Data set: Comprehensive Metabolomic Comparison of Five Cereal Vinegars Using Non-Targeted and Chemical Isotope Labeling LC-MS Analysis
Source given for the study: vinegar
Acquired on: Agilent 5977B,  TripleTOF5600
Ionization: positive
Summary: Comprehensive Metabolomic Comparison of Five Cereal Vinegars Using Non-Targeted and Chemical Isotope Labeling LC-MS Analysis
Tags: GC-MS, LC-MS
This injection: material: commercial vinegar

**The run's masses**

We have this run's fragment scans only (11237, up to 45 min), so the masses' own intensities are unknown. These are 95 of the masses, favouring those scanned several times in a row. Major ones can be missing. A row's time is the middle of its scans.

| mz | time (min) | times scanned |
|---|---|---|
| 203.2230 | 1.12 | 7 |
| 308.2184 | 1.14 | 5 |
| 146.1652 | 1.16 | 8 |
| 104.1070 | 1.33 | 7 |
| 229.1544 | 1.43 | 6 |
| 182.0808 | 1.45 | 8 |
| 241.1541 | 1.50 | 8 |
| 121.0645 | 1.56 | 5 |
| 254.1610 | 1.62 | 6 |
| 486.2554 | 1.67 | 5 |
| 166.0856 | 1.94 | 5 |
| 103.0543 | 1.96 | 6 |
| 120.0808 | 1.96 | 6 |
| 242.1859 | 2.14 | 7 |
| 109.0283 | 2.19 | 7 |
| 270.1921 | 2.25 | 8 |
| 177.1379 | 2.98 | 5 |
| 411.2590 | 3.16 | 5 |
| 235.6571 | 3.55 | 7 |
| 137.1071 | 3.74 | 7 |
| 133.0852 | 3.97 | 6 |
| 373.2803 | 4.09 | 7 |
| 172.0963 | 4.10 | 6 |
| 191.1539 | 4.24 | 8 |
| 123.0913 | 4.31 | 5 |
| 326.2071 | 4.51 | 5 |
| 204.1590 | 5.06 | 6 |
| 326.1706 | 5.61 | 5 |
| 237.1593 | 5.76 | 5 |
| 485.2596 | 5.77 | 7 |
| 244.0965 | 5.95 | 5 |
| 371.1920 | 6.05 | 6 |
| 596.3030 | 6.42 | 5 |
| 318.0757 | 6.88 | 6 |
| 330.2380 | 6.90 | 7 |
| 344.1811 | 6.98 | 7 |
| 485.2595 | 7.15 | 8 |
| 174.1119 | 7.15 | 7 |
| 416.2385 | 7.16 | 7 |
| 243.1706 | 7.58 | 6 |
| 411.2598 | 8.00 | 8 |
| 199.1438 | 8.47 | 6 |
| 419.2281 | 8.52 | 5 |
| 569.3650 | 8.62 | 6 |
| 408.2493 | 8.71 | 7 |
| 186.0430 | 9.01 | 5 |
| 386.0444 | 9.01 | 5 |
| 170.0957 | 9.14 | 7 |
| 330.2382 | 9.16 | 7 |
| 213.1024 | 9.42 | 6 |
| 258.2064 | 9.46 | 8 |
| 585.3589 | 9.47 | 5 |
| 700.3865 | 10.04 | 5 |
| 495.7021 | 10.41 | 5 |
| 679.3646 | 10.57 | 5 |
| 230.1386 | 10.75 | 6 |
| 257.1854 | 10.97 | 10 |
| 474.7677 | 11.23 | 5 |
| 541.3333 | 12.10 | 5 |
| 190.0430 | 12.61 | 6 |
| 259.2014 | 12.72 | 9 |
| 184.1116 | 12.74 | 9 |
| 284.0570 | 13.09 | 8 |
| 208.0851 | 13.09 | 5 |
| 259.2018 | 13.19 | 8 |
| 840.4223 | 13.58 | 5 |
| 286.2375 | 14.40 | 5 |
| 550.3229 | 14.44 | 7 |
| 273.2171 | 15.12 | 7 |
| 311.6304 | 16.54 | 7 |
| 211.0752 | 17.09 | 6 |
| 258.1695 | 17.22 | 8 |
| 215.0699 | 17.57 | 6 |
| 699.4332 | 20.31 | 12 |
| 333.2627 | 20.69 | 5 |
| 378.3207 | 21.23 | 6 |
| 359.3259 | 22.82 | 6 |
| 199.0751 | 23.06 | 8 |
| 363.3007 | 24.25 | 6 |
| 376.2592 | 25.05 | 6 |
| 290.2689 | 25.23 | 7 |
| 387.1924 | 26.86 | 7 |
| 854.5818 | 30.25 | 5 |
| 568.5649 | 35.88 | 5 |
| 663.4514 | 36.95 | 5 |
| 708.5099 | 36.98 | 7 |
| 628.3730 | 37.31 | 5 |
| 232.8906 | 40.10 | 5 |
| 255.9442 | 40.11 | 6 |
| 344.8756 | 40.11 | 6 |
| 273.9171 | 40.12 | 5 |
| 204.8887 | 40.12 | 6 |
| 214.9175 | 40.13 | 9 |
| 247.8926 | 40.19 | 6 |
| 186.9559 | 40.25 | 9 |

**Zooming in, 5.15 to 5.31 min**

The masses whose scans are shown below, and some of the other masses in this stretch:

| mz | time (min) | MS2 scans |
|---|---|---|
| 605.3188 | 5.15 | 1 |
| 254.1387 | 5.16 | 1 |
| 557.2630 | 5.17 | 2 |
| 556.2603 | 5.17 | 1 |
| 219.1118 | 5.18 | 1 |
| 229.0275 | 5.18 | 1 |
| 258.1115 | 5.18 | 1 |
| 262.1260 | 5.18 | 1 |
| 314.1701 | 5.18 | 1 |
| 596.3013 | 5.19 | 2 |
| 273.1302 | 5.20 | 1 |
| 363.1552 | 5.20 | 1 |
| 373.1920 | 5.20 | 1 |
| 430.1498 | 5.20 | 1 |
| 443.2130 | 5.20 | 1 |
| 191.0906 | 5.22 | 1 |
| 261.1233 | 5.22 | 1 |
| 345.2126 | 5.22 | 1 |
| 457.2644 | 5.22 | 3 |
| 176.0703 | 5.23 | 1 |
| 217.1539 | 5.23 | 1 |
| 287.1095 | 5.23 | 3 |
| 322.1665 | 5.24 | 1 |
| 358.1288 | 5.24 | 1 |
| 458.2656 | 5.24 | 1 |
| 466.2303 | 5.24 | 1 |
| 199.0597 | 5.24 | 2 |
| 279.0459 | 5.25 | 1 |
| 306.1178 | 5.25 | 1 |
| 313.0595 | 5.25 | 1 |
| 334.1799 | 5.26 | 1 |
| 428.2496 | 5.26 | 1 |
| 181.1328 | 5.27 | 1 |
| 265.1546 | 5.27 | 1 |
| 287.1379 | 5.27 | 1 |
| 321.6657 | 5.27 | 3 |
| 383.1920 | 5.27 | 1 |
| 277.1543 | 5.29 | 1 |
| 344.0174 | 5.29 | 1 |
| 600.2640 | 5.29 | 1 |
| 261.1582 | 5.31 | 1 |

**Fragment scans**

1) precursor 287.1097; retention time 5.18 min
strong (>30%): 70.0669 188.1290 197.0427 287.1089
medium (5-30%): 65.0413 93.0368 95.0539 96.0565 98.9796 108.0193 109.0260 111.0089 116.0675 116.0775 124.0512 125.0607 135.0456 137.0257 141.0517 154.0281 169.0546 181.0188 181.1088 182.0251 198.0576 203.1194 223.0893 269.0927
Neutral losses: C6H10O4 to 141.0517. Low-mass fragments fit 125.0607 C7H9O2+.

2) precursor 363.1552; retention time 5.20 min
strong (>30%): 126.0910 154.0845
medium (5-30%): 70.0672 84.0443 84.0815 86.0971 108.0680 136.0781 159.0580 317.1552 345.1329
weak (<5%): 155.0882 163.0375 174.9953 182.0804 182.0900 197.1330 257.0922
Low-mass fragments fit 86.0971 C5H12N+, 84.0815 C5H10N+, 84.0443 C4H6NO+.

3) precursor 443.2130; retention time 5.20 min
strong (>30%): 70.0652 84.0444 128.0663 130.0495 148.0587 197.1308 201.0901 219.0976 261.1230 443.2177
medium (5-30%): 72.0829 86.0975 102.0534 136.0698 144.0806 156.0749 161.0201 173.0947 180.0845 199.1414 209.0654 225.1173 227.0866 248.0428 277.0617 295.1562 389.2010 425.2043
Tentative composition C19H31N4O8+. Estimated probability 0.57.
Candidates for C19H30N4O8 [M+H]+, with the chance of each: CCC(C)C(NC(=O)C1CCC(=O)N1)C(=O)NC(C)C(=O)NC(CCC(=O)O)C(=O)O (in silico), p=8%; CCC(C)C(NC(=O)C1CCC(=O)N1)C(=O)NC(CCC(=O)O)C(=O)NC(C)C(=O)O (in silico), p=3%; something else, p=89%
Annotated peaks: 70.0652 = C4H8N+; 84.0444 = C4H6NO+; 86.0975 = C5H12N+; 130.0495 = C5H8NO3+; 144.0806 = C10H10N+; 161.0201 = C4H5N2O5+; 209.0654 = C7H13O7+; 219.0976 = C8H15N2O5+; 261.1230 = C14H17N2O3+; 425.2043 = C19H29N4O7+; 443.2177 = C19H31N4O8+ (precursor)

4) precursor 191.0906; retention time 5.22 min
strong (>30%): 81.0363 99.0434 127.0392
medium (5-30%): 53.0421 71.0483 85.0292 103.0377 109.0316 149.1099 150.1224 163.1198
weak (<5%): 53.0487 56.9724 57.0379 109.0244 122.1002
Tentative composition C8H15O5+. The call may need more than this one scan. Estimated probability 0.63.
Annotated peaks: 71.0483 = C4H7O+; 85.0292 = C4H5O2+; 99.0434 = C5H7O2+; 127.0392 = C6H7O3+

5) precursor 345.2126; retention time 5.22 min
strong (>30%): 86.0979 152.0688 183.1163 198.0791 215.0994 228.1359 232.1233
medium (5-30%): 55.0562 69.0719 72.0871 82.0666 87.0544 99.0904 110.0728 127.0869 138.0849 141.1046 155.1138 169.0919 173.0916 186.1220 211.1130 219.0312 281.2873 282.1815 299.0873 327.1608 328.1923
Low-mass fragments fit 87.0544 C3H7N2O+.

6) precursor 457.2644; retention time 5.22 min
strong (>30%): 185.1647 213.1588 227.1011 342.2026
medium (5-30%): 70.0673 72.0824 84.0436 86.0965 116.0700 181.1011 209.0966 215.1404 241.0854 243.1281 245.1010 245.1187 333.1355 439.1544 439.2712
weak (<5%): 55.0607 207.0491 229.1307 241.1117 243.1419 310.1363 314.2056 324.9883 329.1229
C21H37N4O7+; most likely C21H36N4O7 as [M+H]+. No structure assigned. Estimated probability 0.98.
Candidates for C21H36N4O7 [M+H]+, with the chance of each: CC(C)CC(NC(=O)C(N)C(C)C)C(=O)NC(CCC(=O)O)C(=O)N1CCCC1C(=O)O (in silico), p=8%; CCC(C)C(NC(=O)C(N)C(C)C)C(=O)NC(CCC(=O)O)C(=O)N1CCCC1C(=O)O (in silico), p=5%; something else, p=87%
Annotated peaks: 86.0965 = C5H12N+; 116.0700 = C5H10NO2+; 181.1011 = C14H13+; 185.1647 = C10H21N2O+; 209.0966 = C15H13O+; 213.1588 = C11H21N2O2+; 215.1404 = C10H19N2O3+; 241.0854 = C15H13O3+; 245.1187 = C15H17O3+; 342.2026 = C16H28N3O5+

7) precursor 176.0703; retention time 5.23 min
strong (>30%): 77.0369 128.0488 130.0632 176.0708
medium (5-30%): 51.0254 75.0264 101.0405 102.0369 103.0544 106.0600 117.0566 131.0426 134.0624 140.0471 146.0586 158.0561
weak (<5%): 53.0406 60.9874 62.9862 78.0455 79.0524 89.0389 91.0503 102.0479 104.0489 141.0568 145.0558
Ion formula C10H10NO2+; adduct and structure open. A better scan would help confirm this.

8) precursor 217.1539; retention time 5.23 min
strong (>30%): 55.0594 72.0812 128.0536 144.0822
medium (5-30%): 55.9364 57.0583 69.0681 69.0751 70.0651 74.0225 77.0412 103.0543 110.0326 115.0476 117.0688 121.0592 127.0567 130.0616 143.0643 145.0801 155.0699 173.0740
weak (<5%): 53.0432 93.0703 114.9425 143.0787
Low-mass fragments fit 72.0812 C4H10N+, 70.0651 C4H8N+.

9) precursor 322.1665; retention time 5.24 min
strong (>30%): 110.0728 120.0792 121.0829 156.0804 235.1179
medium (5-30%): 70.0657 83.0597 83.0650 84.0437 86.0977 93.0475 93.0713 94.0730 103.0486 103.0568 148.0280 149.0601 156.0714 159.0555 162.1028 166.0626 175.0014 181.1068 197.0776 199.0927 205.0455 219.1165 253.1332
Low-mass fragments fit 156.0804 C11H10N+, 86.0977 C5H12N+, 70.0657 C4H8N+. Commonly read as 86.0977 (leucine or isoleucine immonium), 70.0657 (proline immonium), though other structures fit.

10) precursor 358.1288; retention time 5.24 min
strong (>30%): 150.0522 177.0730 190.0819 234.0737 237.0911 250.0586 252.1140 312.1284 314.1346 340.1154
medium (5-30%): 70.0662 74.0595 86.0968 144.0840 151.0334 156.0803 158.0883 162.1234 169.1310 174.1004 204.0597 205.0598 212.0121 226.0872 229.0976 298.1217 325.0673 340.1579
Neutral losses: C5H8O4 to 226.0872. Low-mass fragments fit 162.1234 C6H16N3O2+, 86.0968 C5H12N+, 74.0595 C3H8NO+, 70.0662 C4H8N+. Commonly read as 86.0968 (leucine or isoleucine immonium), 70.0662 (proline immonium), though other structures fit.

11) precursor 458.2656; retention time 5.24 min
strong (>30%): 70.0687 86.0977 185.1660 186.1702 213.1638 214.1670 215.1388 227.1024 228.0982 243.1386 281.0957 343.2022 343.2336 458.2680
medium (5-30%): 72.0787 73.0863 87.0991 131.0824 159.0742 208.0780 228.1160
C21H37N4O7+; most likely C21H36N4O7 as [M+H]+. No structure assigned. The selected precursor is its M+1 isotope peak. Estimated probability 0.79.

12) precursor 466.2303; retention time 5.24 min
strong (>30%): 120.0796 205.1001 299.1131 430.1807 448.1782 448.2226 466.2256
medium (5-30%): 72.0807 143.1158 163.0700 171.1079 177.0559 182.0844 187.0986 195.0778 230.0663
Neutral losses: H2O to 448.2226. Low-mass fragments fit 72.0807 C4H10N+.

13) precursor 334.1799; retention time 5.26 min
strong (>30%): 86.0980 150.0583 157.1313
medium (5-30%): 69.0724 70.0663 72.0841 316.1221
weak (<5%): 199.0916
Tentative composition C14H28N3O4S+. A better scan would help confirm this. Some main peaks are unassigned, so the spectrum may be mixed.

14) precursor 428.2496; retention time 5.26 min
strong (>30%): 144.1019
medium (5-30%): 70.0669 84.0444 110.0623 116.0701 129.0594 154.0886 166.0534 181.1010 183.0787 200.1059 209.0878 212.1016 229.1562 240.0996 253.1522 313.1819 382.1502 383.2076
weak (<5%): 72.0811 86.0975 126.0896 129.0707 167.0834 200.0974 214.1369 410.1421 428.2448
Low-mass fragments fit 116.0701 C5H10NO2+, 84.0444 C4H6NO+.

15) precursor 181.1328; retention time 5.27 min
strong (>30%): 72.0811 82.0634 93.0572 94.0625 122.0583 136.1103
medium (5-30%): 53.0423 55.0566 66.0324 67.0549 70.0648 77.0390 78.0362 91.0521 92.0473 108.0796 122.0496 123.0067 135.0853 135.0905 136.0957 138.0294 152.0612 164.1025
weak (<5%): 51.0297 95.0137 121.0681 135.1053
Ion formula C10H17N2O+; adduct and structure open. A better scan would help confirm this. Some main peaks are unassigned, so the spectrum may be mixed.

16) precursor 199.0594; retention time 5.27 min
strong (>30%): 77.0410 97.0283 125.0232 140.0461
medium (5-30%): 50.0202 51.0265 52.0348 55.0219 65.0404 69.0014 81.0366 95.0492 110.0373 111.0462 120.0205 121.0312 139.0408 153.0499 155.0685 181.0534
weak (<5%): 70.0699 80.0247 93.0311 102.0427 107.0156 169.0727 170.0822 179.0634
Tentatively Syringic acid, COc1cc(C(=O)O)cc(OC)c1O (C9H10O5, [M+H]+). A better scan would help confirm this. Estimated probability 0.52.
Candidates for C9H10O5 [M+H]+, with the chance of each: Syringic acid, COc1cc(C(=O)O)cc(OC)c1O, p=52%; 3-Hydroxy-4,5-dimethoxybenzoic acid, COc1cc(C(=O)O)cc(O)c1OC, p=15%; something else, p=33%
Annotated peaks: 95.0492 = C6H7O+; 97.0283 = C5H5O2+; 125.0232 = C6H5O3+; 140.0461 = C7H8O3+•

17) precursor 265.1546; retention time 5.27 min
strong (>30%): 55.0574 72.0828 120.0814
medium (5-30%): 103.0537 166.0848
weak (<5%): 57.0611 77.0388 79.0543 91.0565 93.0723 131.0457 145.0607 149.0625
Tentative composition C14H21N2O3+. The call may need more than this one scan. Some main peaks are unassigned, so the spectrum may be mixed.

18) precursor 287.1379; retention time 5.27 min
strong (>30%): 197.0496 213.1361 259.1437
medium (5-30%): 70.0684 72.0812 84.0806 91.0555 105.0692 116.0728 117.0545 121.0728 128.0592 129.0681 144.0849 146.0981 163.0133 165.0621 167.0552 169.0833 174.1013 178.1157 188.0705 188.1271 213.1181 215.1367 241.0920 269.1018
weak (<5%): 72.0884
C16H19N2O3+; most likely C16H18N2O3 as [M+H]+. No structure assigned.

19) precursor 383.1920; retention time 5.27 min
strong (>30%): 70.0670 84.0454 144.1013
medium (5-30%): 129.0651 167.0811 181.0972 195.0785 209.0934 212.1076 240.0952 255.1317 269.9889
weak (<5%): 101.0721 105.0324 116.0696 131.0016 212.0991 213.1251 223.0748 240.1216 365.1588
C17H27N4O6+; most likely C17H26N4O6 as [M+H]+. No structure assigned. Estimated probability 0.96. Class: Carboxylic acids and derivatives.
Candidates for C17H26N4O6 [M+H]+, with the chance of each: CCOC(=O)C1CCCN1C(=O)C(CCC(N)=O)NC(=O)C1CCC(=O)N1 (in silico), p=21%; something else, p=79%
Annotated peaks: 84.0454 = C4H6NO+; 129.0651 = C5H9N2O2+; 144.1013 = C7H14NO2+; 167.0811 = C8H11N2O2+; 181.0972 = C9H13N2O2+; 195.0785 = C12H9N3+•; 209.0934 = C10H13N2O3+; 212.1076 = C14H14NO+; 213.1251 = C10H17N2O3+; 223.0748 = C15H11O2+; 255.1317 = C7H19N4O6+

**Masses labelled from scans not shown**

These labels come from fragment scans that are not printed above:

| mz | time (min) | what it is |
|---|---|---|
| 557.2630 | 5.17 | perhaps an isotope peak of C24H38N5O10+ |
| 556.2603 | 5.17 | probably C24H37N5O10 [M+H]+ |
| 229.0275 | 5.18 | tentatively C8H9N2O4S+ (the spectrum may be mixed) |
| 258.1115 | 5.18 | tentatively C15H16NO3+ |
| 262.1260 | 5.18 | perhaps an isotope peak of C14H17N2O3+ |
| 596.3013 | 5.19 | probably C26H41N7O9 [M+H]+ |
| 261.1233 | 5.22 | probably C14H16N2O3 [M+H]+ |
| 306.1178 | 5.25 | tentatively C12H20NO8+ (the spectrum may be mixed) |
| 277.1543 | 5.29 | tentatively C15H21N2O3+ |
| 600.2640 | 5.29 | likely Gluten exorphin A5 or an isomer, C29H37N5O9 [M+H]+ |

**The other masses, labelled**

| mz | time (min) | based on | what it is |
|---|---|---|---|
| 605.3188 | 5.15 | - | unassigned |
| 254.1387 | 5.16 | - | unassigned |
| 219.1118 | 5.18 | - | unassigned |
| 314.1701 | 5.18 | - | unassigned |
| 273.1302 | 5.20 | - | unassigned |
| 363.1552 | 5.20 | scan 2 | unassigned |
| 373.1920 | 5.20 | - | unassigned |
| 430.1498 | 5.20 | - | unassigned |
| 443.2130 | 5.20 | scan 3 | tentatively C19H31N4O8+ |
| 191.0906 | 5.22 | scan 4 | tentatively C8H15O5+ |
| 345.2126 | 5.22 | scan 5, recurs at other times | unassigned (perhaps background, or a peak's tail) |
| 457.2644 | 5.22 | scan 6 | probably C21H36N4O7 [M+H]+ |
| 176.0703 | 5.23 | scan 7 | probably C10H10NO2+ |
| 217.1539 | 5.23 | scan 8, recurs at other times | unassigned (perhaps background, or a peak's tail) |
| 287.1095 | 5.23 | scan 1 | unassigned |
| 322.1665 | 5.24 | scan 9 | unassigned |
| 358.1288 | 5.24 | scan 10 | unassigned |
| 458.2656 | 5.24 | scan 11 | perhaps an isotope peak of C21H37N4O7+ |
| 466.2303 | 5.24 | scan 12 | unassigned |
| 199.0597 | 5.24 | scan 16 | tentatively Syringic acid, C9H10O5 [M+H]+ |
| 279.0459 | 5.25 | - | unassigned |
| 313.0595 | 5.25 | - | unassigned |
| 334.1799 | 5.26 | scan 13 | tentatively C14H28N3O4S+ (the spectrum may be mixed) |
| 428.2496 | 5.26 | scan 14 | unassigned |
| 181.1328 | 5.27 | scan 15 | probably C10H17N2O+ (the spectrum may be mixed) |
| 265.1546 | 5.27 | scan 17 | tentatively C14H21N2O3+ (the spectrum may be mixed) |
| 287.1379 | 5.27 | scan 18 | probably C16H18N2O3 [M+H]+ |
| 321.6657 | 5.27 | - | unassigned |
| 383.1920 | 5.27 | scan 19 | probably C17H26N4O6 [M+H]+ |
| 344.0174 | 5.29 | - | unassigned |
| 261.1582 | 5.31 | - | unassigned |